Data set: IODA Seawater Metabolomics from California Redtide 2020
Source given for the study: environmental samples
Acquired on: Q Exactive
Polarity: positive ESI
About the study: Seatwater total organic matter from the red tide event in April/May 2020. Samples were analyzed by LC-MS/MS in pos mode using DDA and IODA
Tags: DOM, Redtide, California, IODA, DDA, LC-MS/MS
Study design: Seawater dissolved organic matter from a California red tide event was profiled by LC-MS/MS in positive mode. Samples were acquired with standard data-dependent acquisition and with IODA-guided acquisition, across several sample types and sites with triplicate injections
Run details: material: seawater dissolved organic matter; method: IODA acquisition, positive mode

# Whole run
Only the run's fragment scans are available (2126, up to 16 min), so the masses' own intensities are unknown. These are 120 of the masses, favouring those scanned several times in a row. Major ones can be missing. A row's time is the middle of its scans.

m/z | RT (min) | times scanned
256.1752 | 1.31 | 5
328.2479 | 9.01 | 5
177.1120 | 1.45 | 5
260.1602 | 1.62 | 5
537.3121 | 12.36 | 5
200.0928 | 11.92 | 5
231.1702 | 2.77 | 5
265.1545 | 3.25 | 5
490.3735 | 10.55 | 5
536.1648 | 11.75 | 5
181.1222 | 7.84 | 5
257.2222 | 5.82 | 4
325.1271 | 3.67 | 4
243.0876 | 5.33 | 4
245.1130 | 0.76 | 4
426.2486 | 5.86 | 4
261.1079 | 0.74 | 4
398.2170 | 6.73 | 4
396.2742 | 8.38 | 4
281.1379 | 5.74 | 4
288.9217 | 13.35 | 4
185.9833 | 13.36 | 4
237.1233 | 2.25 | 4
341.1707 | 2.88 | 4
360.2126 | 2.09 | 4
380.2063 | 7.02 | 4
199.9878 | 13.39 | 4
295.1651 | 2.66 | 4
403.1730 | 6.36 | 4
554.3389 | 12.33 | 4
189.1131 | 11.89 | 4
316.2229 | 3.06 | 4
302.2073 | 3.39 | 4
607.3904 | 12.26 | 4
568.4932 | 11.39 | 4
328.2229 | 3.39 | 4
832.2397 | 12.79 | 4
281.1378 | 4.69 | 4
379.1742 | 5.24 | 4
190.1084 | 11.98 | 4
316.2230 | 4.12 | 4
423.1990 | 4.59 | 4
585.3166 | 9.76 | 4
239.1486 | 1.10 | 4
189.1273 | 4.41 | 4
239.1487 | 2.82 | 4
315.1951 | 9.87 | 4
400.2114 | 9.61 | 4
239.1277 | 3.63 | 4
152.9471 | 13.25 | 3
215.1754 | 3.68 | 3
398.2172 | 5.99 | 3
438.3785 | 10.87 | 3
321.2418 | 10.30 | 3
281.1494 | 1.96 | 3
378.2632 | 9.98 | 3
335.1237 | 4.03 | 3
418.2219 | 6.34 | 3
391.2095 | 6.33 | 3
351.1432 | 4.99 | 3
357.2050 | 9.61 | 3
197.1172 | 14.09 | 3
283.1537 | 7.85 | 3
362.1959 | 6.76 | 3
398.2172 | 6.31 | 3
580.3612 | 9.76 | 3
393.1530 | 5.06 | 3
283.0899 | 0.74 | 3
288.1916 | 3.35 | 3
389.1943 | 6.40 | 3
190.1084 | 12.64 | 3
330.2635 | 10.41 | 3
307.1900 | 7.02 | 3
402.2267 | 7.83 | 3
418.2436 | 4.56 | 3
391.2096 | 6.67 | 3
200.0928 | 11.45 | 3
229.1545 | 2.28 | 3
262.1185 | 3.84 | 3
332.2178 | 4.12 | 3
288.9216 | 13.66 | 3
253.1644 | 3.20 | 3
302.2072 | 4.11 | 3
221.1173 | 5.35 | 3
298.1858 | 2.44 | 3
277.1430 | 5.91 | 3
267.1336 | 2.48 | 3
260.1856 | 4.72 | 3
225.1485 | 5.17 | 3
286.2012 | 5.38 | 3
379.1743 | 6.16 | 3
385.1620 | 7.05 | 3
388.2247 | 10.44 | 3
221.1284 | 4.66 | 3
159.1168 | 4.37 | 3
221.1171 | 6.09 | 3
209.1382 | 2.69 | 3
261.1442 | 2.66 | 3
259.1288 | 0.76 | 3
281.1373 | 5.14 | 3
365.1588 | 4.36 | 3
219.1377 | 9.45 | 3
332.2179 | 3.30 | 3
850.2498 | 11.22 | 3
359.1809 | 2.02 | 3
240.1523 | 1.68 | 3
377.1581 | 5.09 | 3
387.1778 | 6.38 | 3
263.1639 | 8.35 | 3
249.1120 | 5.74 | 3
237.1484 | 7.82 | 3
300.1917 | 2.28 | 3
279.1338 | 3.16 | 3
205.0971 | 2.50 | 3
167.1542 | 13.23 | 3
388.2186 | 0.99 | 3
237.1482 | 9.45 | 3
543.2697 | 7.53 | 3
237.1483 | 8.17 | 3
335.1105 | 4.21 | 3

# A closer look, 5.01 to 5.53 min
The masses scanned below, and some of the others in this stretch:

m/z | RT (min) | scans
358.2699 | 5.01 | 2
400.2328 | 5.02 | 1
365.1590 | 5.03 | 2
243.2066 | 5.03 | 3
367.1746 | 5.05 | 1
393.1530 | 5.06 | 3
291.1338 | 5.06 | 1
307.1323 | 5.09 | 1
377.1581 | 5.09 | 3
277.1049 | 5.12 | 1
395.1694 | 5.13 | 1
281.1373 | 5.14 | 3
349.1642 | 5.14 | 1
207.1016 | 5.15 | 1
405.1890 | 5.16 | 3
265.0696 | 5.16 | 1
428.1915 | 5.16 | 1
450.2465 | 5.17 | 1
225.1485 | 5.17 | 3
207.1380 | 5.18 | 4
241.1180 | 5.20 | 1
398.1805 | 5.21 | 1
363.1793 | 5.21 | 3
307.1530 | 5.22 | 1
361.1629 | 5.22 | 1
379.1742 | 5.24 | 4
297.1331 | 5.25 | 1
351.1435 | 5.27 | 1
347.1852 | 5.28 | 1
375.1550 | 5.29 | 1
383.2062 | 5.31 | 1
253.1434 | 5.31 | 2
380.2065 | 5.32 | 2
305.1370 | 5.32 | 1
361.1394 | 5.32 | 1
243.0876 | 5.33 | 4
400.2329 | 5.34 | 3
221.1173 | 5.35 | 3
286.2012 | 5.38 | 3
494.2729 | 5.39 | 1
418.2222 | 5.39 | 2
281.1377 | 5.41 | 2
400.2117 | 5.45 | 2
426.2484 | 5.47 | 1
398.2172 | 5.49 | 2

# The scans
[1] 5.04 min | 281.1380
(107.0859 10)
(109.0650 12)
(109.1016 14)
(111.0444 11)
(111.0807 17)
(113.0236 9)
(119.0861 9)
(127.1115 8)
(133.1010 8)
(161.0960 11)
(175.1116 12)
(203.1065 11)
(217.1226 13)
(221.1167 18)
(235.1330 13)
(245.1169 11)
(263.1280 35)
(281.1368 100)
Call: Neutral losses: H2O to 263.1280, CH2O2 to 235.1330, C2H4O2 to 221.1167, CH2O2 + H2O to 217.1226. Low-mass fragments fit 161.0960 C11H13O+, 127.1115 C8H15O+, 119.0861 C9H11+, 113.0236 C5H5O3+, 111.0807 C7H11O+, 111.0444 C6H7O2+, 109.1016 C8H13+, 109.0650 C7H9O+, 107.0859 C8H11+.

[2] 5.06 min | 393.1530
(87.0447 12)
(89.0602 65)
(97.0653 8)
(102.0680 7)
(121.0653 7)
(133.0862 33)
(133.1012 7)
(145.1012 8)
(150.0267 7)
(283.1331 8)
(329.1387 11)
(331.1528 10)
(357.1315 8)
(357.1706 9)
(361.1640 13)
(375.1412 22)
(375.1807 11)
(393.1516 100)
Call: Neutral losses: CH2O2 + H2O to 329.1387. Low-mass fragments fit 121.0653 C8H9O+, 97.0653 C6H9O+, 89.0602 C4H9O2+, 87.0447 C4H7O2+. Formula candidates: C18H26NaO8+ 0.26.

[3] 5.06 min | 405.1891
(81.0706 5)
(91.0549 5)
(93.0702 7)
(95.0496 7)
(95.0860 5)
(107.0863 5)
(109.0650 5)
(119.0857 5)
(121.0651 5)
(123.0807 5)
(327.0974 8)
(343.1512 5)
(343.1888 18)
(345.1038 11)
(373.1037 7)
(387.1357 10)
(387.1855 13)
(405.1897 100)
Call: Tentative composition C20H30NaO7+. A better scan would help confirm this.
Peak formulas, by exact mass: m/z 405.1897 C20H30NaO7+ precursor | m/z 343.1888 C19H28NaO4+ loss of CH2O3 | m/z 343.1512 C18H24NaO5+ loss of C2H6O2 | m/z 121.0651 C8H9O+ | m/z 119.0857 C9H11+ | m/z 109.0650 C7H9O+ | m/z 107.0863 C8H11+ | m/z 95.0860 C7H11+ | m/z 95.0496 C6H7O+ | m/z 93.0702 C7H9+ | m/z 91.0549 C7H7+ | m/z 81.0706 C6H9+

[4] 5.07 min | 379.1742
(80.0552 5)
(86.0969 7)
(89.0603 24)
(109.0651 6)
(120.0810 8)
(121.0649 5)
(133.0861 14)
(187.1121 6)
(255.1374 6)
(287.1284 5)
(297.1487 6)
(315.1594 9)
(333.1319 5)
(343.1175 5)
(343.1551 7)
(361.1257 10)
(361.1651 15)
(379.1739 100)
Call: Neutral losses: H2O to 361.1651, 2 H2O to 343.1551, CH2O2 + H2O to 315.1594. Low-mass fragments fit 121.0649 C8H9O+, 120.0810 C8H10N+, 109.0651 C7H9O+, 89.0603 C4H9O2+, 86.0969 C5H12N+. Formula candidates: C15H28ClN4O5+ 0.10.

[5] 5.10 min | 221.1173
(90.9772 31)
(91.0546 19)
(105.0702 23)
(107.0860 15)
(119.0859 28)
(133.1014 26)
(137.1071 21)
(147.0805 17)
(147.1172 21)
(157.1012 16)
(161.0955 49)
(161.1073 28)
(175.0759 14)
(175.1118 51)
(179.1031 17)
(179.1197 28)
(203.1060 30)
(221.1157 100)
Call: Neutral losses: CH2O2 to 175.1118, C2H4O2 to 161.0955, CH2O2 + H2O to 157.1012, C2H2O3 to 147.1172. Low-mass fragments fit 161.1073 C10H13N2+, 157.1012 C12H13+, 147.1172 C11H15+, 119.0859 C9H11+, 107.0860 C8H11+, 105.0702 C8H9+, 91.0546 C7H7+.

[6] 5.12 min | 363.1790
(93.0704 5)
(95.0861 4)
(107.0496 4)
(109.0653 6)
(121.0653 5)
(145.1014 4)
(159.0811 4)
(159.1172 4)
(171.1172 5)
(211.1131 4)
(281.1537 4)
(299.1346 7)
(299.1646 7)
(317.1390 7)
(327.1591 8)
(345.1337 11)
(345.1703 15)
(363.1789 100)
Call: Tentative composition C20H27O6+.
Chance of each structure for C20H26O6 [M+H]+: Nodosin, C=C1C(=O)C23CC1CC(O)C2C12COC(O)C1C(C)(C)CCC2OC3=O (18%) | other (82%)
Peak formulas, by exact mass: m/z 363.1789 C20H27O6+ precursor | m/z 345.1703 C20H25O5+ loss of H2O | m/z 327.1591 C20H23O4+ loss of 2 H2O | m/z 317.1390 C18H21O5+ loss of C2H6O | m/z 299.1646 C19H23O3+ loss of CH2O2 + H2O | m/z 281.1537 C19H21O2+ | m/z 211.1131 C15H15O+ loss of C5H12O5 | m/z 171.1172 C13H15+ loss of C7H12O6 | m/z 159.1172 C12H15+ | m/z 159.0811 C11H11O+ | m/z 121.0653 C8H9O+ | m/z 109.0653 C7H9O+ | m/z 107.0496 C7H7O+ | m/z 95.0861 C7H11+ | m/z 93.0704 C7H9+

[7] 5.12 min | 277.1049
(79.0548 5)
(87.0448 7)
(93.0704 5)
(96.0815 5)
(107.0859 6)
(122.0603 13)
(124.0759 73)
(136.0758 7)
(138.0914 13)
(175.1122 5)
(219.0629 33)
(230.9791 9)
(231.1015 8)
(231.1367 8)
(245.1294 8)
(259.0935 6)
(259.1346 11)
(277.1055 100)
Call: Low-mass fragments fit 138.0914 C8H12NO+, 136.0758 C8H10NO+, 124.0759 C7H10NO+, 122.0603 C7H8NO+, 107.0859 C8H11+, 96.0815 C6H10N+, 93.0704 C7H9+, 87.0448 C4H7O2+, 79.0548 C6H7+.

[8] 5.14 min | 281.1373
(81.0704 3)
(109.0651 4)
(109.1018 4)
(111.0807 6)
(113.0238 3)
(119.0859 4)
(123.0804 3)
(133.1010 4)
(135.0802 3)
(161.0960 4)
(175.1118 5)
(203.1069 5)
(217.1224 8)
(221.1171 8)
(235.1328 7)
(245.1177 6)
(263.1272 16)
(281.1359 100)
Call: Neutral losses: H2O to 263.1272, CH2O2 to 235.1328, C2H4O2 to 221.1171, CH2O2 + H2O to 217.1224. Low-mass fragments fit 161.0960 C11H13O+, 119.0859 C9H11+, 113.0238 C5H5O3+, 111.0807 C7H11O+, 109.1018 C8H13+, 109.0651 C7H9O+, 81.0704 C6H9+.

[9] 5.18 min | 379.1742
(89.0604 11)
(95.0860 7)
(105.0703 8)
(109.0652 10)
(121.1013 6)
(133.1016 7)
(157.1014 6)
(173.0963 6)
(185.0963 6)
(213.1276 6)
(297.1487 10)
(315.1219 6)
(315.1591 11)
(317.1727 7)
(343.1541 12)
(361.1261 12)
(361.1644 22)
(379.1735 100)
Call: Neutral losses: H2O to 361.1644, 2 H2O to 343.1541, CH2O2 + H2O to 315.1591. Low-mass fragments fit 157.1014 C12H13+, 109.0652 C7H9O+, 105.0703 C8H9+, 95.0860 C7H11+, 89.0604 C4H9O2+.

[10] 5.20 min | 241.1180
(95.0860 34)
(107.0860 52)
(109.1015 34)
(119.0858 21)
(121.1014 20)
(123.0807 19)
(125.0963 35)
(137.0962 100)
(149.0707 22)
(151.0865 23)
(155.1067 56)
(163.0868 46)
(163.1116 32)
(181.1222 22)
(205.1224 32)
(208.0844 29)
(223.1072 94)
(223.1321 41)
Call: Tentative composition C11H17N2O4+.
Peak formulas, by exact mass: m/z 223.1072 C11H15N2O3+ loss of H2O | m/z 208.0844 C10H12N2O3+• | m/z 163.0868 C9H11N2O+ loss of C2H6O3 | m/z 155.1067 C9H15O2+ loss of C2H2N2O2 | m/z 151.0865 C8H11N2O+ loss of C3H6O3 | m/z 149.0707 C8H9N2O+ loss of C3H8O3 | m/z 137.0962 C9H13O+ loss of C2H4N2O3 | m/z 125.0963 C8H13O+ loss of C3H4N2O3 | m/z 119.0858 C9H11+ loss of C2H6N2O4 | m/z 109.1015 C8H13+ loss of C3H4N2O4 | m/z 107.0860 C8H11+ loss of C3H6N2O4 | m/z 95.0860 C7H11+ loss of C4H6N2O4

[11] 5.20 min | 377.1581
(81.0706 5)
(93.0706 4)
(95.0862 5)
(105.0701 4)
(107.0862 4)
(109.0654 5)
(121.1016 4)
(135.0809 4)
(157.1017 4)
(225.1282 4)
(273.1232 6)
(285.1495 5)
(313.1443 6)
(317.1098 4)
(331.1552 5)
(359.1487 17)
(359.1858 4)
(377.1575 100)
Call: Neutral losses: H2O to 359.1487. Low-mass fragments fit 157.1017 C12H13+, 109.0654 C7H9O+, 107.0862 C8H11+, 105.0701 C8H9+, 95.0862 C7H11+, 93.0706 C7H9+, 81.0706 C6H9+.

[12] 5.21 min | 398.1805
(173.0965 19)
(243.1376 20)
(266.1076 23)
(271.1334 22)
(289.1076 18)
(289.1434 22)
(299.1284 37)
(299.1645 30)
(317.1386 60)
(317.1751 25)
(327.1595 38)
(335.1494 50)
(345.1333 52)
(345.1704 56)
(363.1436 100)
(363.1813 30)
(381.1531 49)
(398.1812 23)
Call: C19H28NO8+; most likely C19H24O8 as [M+NH4]+. No structure assigned.
Peak formulas, by exact mass: m/z 398.1812 C19H28NO8+ precursor | m/z 363.1436 C19H23O7+ loss of H2O + NH3 | m/z 345.1333 C19H21O6+ loss of 2 H2O + NH3 | m/z 335.1494 C18H23O6+ loss of CH5NO2 | m/z 317.1386 C18H21O5+ | m/z 299.1284 C18H19O4+ | m/z 289.1434 C17H21O4+ loss of C2H7NO4 | m/z 289.1076 C16H17O5+ | m/z 271.1334 C17H19O3+ | m/z 243.1376 C16H19O2+ loss of C3H9NO6 | m/z 173.0965 C12H13O+

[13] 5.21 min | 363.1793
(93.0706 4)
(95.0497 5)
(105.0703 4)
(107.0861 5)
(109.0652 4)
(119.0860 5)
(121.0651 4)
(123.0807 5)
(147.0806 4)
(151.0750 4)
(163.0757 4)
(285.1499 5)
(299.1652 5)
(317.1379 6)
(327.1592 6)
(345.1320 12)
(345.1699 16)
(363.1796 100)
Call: C20H27O6+; most likely C20H26O6 as [M+H]+. No structure assigned.
Chance of each structure for C20H26O6 [M+H]+: Enmein, C=C1C(=O)C23CC1CCC2C12COC(O)C1C(C)(C)C(O)CC2OC3=O (39%) | other (61%)
Peak formulas, by exact mass: m/z 363.1796 C20H27O6+ precursor | m/z 345.1699 C20H25O5+ loss of H2O | m/z 327.1592 C20H23O4+ loss of 2 H2O | m/z 317.1379 C18H21O5+ loss of C2H6O | m/z 299.1652 C19H23O3+ loss of CH2O2 + H2O | m/z 285.1499 C18H21O3+ loss of C2H6O3 | m/z 163.0757 C10H11O2+ | m/z 151.0750 C9H11O2+ | m/z 147.0806 C10H11O+ | m/z 121.0651 C8H9O+ | m/z 119.0860 C9H11+ | m/z 109.0652 C7H9O+ | m/z 107.0861 C8H11+ | m/z 105.0703 C8H9+ | m/z 95.0497 C6H7O+ | m/z 93.0706 C7H9+

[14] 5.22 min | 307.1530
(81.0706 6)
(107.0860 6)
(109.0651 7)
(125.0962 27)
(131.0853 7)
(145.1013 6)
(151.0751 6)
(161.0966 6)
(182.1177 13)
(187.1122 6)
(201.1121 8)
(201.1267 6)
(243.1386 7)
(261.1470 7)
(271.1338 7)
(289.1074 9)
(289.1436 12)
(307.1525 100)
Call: Neutral losses: H2O to 289.1436, 2 H2O to 271.1338, CH2O2 + H2O to 243.1386, C6H10O4 to 161.0966. Low-mass fragments fit 125.0962 C8H13O+, 109.0651 C7H9O+, 107.0860 C8H11+, 81.0706 C6H9+.

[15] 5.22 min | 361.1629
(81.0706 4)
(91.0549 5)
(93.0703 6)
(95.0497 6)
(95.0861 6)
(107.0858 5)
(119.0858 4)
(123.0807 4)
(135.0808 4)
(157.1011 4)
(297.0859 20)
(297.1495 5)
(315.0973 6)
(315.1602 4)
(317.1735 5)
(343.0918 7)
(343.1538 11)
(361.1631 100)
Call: Likely metal adduct ion.

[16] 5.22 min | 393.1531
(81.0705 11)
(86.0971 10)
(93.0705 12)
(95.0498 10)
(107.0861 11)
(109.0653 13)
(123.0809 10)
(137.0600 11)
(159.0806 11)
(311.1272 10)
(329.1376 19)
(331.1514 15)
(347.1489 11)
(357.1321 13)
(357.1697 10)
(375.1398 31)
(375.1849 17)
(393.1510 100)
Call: Neutral losses: 2 H2O to 357.1321, CH2O2 to 347.1489, CH2O2 + H2O to 329.1376. Low-mass fragments fit 109.0653 C7H9O+, 107.0861 C8H11+, 95.0498 C6H7O+, 93.0705 C7H9+, 86.0971 C5H12N+, 81.0705 C6H9+.

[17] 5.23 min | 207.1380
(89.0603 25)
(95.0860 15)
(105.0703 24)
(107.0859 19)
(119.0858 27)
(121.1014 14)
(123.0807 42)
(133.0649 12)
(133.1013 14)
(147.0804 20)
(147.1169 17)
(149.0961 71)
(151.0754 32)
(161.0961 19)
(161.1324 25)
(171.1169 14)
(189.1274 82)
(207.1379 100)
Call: Ion formula C13H19O2+; adduct and structure open.
Peak formulas, by exact mass: m/z 207.1379 C13H19O2+ precursor | m/z 189.1274 C13H17O+ loss of H2O | m/z 171.1169 C13H15+ loss of 2 H2O | m/z 161.1324 C12H17+ loss of CH2O2 | m/z 161.0961 C11H13O+ loss of C2H6O | m/z 151.0754 C9H11O2+ loss of C4H8 | m/z 149.0961 C10H13O+ loss of C3H6O | m/z 147.1169 C11H15+ loss of C2H4O2 | m/z 147.0804 C10H11O+ loss of C3H8O | m/z 133.0649 C9H9O+ loss of C4H10O | m/z 119.0858 C9H11+ loss of C4H8O2 | m/z 107.0859 C8H11+ loss of C5H8O2 | m/z 105.0703 C8H9+ loss of C5H10O2 | m/z 95.0860 C7H11+ loss of C6H8O2

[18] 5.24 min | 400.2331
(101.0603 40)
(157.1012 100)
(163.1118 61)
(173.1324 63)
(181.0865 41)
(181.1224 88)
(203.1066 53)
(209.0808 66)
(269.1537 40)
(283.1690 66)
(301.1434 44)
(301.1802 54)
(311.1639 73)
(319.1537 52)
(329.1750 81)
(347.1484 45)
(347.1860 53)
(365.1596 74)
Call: C20H34NO7+; most likely C20H30O7 as [M+NH4]+. No structure assigned. A better scan would help confirm this.
Peak formulas, by exact mass: m/z 347.1860 C20H27O5+ loss of 2 H2O + NH3 | m/z 329.1750 C20H25O4+ | m/z 319.1537 C18H23O5+ | m/z 311.1639 C20H23O3+ | m/z 301.1802 C19H25O3+ | m/z 301.1434 C18H21O4+ | m/z 283.1690 C19H23O2+ | m/z 269.1537 C18H21O2+ | m/z 209.0808 C11H13O4+ loss of C9H21NO3 | m/z 203.1066 C13H15O2+ | m/z 181.1224 C11H17O2+ | m/z 181.0865 C10H13O3+ | m/z 173.1324 C13H17+ | m/z 163.1118 C11H15O+ | m/z 157.1012 C12H13+ | m/z 101.0603 C5H9O2+

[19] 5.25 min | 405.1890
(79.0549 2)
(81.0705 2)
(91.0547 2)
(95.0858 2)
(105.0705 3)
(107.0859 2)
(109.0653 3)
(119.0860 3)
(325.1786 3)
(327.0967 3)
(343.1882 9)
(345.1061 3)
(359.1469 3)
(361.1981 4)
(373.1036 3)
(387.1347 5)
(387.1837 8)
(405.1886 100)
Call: Tentative composition C20H30NaO7+. A better scan would help confirm this.
Peak formulas, by exact mass: m/z 405.1886 C20H30NaO7+ precursor | m/z 361.1981 C19H30NaO5+ loss of CO2 | m/z 359.1469 C18H24NaO6+ loss of C2H6O | m/z 343.1882 C19H28NaO4+ loss of CH2O3 | m/z 325.1786 C19H26NaO3+ loss of CH4O4 | m/z 119.0860 C9H11+ | m/z 109.0653 C7H9O+ | m/z 107.0859 C8H11+ | m/z 105.0705 C8H9+ | m/z 95.0858 C7H11+ | m/z 91.0547 C7H7+ | m/z 81.0705 C6H9+ | m/z 79.0549 C6H7+

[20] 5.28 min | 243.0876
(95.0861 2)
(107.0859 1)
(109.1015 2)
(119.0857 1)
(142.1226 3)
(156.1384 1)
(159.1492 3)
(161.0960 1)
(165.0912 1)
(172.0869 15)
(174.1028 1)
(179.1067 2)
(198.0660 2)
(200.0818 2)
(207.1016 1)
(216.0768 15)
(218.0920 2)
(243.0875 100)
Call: Tentatively lumichrome, Cc1cc2nc3[nH]c(=O)[nH]c(=O)c3nc2cc1C or a related isomer (C12H10N4O2, [M+H]+).
Peak formulas, by exact mass: m/z 243.0875 C12H11N4O2+ precursor | m/z 216.0768 C11H10N3O2+ loss of HCN | m/z 200.0818 C11H10N3O+ loss of HNCO | m/z 198.0660 C11H8N3O+ loss of CH3NO | m/z 172.0869 C10H10N3+ loss of C2HNO2 | m/z 119.0857 C9H11+ loss of C3N4O2

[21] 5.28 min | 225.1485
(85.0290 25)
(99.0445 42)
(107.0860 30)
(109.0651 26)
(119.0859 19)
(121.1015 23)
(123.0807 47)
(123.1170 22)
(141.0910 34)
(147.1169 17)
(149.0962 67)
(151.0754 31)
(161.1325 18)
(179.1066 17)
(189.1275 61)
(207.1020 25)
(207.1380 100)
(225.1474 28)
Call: Ion formula C13H21O3+; adduct and structure open.
Peak formulas, by exact mass: m/z 225.1474 C13H21O3+ precursor | m/z 207.1380 C13H19O2+ loss of H2O | m/z 189.1275 C13H17O+ loss of 2 H2O | m/z 179.1066 C11H15O2+ loss of C2H6O | m/z 161.1325 C12H17+ loss of CH2O2 + H2O | m/z 151.0754 C9H11O2+ loss of C4H10O | m/z 149.0962 C10H13O+ loss of C3H8O2 | m/z 147.1169 C11H15+ loss of C2H6O3 | m/z 141.0910 C8H13O2+ loss of C5H8O | m/z 123.1170 C9H15+ loss of C4H6O3 | m/z 119.0859 C9H11+ loss of C4H10O3 | m/z 109.0651 C7H9O+ loss of C6H12O2 | m/z 107.0860 C8H11+ loss of C5H10O3 | m/z 99.0445 C5H7O2+ loss of C8H14O | m/z 85.0290 C4H5O2+ loss of C9H16O

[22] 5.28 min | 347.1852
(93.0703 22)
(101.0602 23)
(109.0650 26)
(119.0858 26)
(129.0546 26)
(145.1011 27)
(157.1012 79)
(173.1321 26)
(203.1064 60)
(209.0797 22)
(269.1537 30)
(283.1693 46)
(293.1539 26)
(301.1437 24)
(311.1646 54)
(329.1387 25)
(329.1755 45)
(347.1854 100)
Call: Ion formula C20H27O5+; adduct and structure open.
Peak formulas, by exact mass: m/z 347.1854 C20H27O5+ precursor | m/z 329.1755 C20H25O4+ loss of H2O | m/z 311.1646 C20H23O3+ loss of 2 H2O | m/z 301.1437 C18H21O4+ loss of C2H6O | m/z 293.1539 C20H21O2+ loss of 3 H2O | m/z 283.1693 C19H23O2+ loss of CH2O2 + H2O | m/z 269.1537 C18H21O2+ loss of C2H6O3 | m/z 203.1064 C13H15O2+ loss of C7H12O3 | m/z 173.1321 C13H17+ loss of C7H10O5 | m/z 157.1012 C12H13+ loss of C8H14O5 | m/z 129.0546 C6H9O3+ | m/z 119.0858 C9H11+ | m/z 109.0650 C7H9O+ | m/z 101.0602 C5H9O2+ | m/z 93.0703 C7H9+

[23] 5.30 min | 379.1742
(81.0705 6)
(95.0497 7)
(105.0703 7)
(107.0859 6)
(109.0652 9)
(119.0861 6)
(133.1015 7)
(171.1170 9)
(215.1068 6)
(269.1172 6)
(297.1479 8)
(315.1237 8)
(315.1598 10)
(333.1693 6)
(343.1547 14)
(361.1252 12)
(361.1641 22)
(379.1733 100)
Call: Neutral losses: H2O to 361.1641, 2 H2O to 343.1547, CH2O2 to 333.1693, CH2O2 + H2O to 315.1598. Low-mass fragments fit 171.1170 C13H15+, 119.0861 C9H11+, 109.0652 C7H9O+, 107.0859 C8H11+, 105.0703 C8H9+, 95.0497 C6H7O+, 81.0705 C6H9+.

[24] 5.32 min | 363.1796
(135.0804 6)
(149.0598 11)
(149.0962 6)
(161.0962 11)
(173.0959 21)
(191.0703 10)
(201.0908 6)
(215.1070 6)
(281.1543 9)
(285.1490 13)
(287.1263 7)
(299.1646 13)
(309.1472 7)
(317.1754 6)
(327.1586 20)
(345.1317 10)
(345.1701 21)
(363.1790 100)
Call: Ion formula C20H27O6+; adduct and structure open.
Peak formulas, by exact mass: m/z 363.1790 C20H27O6+ precursor | m/z 345.1701 C20H25O5+ loss of H2O | m/z 327.1586 C20H23O4+ loss of 2 H2O | m/z 317.1754 C19H25O4+ loss of CH2O2 | m/z 299.1646 C19H23O3+ loss of CH2O2 + H2O | m/z 285.1490 C18H21O3+ loss of C2H6O3 | m/z 281.1543 C19H21O2+ | m/z 215.1070 C14H15O2+ loss of C6H12O4 | m/z 201.0908 C13H13O2+ loss of C7H14O4 | m/z 191.0703 C11H11O3+ loss of C9H16O3 | m/z 173.0959 C12H13O+ loss of C8H14O5 | m/z 161.0962 C11H13O+ | m/z 149.0962 C10H13O+ | m/z 149.0598 C9H9O2+

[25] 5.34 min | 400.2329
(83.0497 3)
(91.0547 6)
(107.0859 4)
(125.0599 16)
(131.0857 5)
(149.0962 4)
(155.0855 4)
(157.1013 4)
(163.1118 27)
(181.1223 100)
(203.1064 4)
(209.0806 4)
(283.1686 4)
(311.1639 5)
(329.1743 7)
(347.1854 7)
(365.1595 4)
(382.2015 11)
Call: C20H34NO7+; most likely C20H30O7 as [M+NH4]+. No structure assigned.
Peak formulas, by exact mass: m/z 347.1854 C20H27O5+ loss of 2 H2O + NH3 | m/z 329.1743 C20H25O4+ | m/z 311.1639 C20H23O3+ | m/z 181.1223 C11H17O2+ | m/z 163.1118 C11H15O+ | m/z 157.1013 C12H13+ | m/z 155.0855 C12H11+ | m/z 125.0599 C7H9O2+ | m/z 91.0547 C7H7+

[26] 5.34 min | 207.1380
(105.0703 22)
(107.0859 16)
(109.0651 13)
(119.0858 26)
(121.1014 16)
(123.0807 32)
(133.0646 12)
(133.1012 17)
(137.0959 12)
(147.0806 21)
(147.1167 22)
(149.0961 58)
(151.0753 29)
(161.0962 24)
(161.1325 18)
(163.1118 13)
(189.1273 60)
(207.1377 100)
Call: Ion formula C13H19O2+; adduct and structure open.
Peak formulas, by exact mass: m/z 207.1377 C13H19O2+ precursor | m/z 189.1273 C13H17O+ loss of H2O | m/z 163.1118 C11H15O+ loss of C2H4O | m/z 161.1325 C12H17+ loss of CH2O2 | m/z 161.0962 C11H13O+ loss of C2H6O | m/z 151.0753 C9H11O2+ loss of C4H8 | m/z 149.0961 C10H13O+ loss of C3H6O | m/z 147.1167 C11H15+ loss of C2H4O2 | m/z 147.0806 C10H11O+ loss of C3H8O | m/z 137.0959 C9H13O+ loss of C4H6O | m/z 133.0646 C9H9O+ loss of C4H10O | m/z 119.0858 C9H11+ loss of C4H8O2 | m/z 109.0651 C7H9O+ loss of C6H10O | m/z 107.0859 C8H11+ loss of C5H8O2 | m/z 105.0703 C8H9+ loss of C5H10O2

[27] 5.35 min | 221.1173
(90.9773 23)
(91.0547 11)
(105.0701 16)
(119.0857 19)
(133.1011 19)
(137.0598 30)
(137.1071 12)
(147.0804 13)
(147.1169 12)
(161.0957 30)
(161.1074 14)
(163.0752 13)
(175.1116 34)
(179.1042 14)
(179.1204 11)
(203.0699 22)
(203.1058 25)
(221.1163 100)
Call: Ion formula C13H17O3+; adduct and structure open.
Peak formulas, by exact mass: m/z 221.1163 C13H17O3+ precursor | m/z 175.1116 C12H15O+ loss of CH2O2 | m/z 163.0752 C10H11O2+ loss of C3H6O | m/z 161.0957 C11H13O+ loss of C2H4O2 | m/z 147.1169 C11H15+ loss of C2H2O3 | m/z 147.0804 C10H11O+ loss of C3H6O2 | m/z 137.0598 C8H9O2+ loss of C5H8O | m/z 119.0857 C9H11+ loss of C4H6O3 | m/z 105.0701 C8H9+ loss of C5H8O3 | m/z 91.0547 C7H7+ loss of C6H10O3

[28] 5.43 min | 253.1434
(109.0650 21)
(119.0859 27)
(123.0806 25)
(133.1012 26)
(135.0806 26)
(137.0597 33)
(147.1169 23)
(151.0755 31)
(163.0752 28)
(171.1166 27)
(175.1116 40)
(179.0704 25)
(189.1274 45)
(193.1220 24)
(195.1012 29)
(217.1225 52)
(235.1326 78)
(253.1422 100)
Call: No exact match. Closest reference: artemisinin, CC1CCC2C(C)C(=O)OC3OC4(C)CCC1C32OO4 ([M+H-H2O]+ 265.1434), shifted by -12.0000 (-C). Ion formula C14H21O4+. The scaffold is a hypothesis.
Peak formulas, by exact mass: m/z 253.1422 C14H21O4+ precursor | m/z 235.1326 C14H19O3+ loss of H2O | m/z 217.1225 C14H17O2+ loss of 2 H2O | m/z 195.1012 C11H15O3+ loss of C3H6O | m/z 193.1220 C12H17O2+ loss of C2H4O2 | m/z 189.1274 C13H17O+ loss of CH2O2 + H2O | m/z 175.1116 C12H15O+ loss of C2H6O3 | m/z 171.1166 C13H15+ | m/z 151.0755 C9H11O2+ loss of C5H10O2 | m/z 147.1169 C11H15+ loss of C3H6O4 | m/z 119.0859 C9H11+ loss of C5H10O4 | m/z 109.0650 C7H9O+ loss of C7H12O3

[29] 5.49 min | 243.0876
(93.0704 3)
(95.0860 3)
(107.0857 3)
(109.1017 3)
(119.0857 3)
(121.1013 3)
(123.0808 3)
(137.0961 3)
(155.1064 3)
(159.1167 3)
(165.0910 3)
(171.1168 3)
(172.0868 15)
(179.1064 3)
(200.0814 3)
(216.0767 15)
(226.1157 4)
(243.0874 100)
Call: Tentatively lumichrome, Cc1cc2nc3[nH]c(=O)[nH]c(=O)c3nc2cc1C (C12H10N4O2, [M+H]+).

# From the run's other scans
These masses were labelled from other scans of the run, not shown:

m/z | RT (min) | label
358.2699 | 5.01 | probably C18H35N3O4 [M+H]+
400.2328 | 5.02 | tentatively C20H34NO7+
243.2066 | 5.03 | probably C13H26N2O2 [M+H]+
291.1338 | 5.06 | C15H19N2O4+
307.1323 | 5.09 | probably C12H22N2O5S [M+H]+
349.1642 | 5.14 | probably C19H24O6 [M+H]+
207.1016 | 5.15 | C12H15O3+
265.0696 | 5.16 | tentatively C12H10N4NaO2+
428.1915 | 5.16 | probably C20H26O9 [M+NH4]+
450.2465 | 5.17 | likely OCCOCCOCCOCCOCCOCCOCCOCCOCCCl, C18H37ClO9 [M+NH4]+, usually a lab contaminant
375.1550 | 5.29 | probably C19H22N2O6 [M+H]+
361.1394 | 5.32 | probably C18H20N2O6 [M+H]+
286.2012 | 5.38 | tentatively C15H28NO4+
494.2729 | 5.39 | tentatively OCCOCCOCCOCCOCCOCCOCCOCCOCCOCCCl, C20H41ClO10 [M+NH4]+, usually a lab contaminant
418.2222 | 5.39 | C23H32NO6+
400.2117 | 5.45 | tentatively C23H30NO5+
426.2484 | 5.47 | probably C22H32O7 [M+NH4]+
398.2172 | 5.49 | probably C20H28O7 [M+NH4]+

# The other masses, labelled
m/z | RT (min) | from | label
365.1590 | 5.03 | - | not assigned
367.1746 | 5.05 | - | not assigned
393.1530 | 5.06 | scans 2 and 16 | not assigned
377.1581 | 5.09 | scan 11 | not assigned
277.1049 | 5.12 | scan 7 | not assigned
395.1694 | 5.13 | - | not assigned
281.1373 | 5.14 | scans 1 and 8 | not assigned
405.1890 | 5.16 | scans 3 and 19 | tentatively C20H30NaO7+
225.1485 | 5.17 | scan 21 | C13H21O3+
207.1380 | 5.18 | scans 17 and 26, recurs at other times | C13H19O2+ (perhaps background, or a peak's tail)
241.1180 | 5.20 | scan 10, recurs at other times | tentatively C11H17N2O4+ (perhaps background, or a peak's tail)
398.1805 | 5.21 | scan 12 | probably C19H24O8 [M+NH4]+
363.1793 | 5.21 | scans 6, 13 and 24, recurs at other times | probably C20H26O6 [M+H]+ (perhaps background, or a peak's tail)
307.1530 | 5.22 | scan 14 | not assigned
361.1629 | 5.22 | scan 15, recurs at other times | probably a metal adduct ion (perhaps background, or a peak's tail)
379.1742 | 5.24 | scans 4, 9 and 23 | not assigned
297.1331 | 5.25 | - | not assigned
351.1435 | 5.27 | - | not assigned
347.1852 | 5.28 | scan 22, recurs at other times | C20H27O5+ (perhaps background, or a peak's tail)
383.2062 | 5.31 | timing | probably [M+H]+ of the molecule that gives 400.2329 (C20H30O7)
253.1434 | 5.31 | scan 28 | C14H21O4+
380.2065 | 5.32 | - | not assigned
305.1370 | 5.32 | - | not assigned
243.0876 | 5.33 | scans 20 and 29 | tentatively lumichrome or an isomer, C12H10N4O2 [M+H]+
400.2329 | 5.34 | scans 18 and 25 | probably C20H30O7 [M+NH4]+
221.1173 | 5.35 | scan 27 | C13H17O3+
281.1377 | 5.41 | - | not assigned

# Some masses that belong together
- At 5.34 min, 2 masses probably come from one molecule, C20H30O7: 400.2329 [M+NH4]+ and 383.2062 [M+H]+.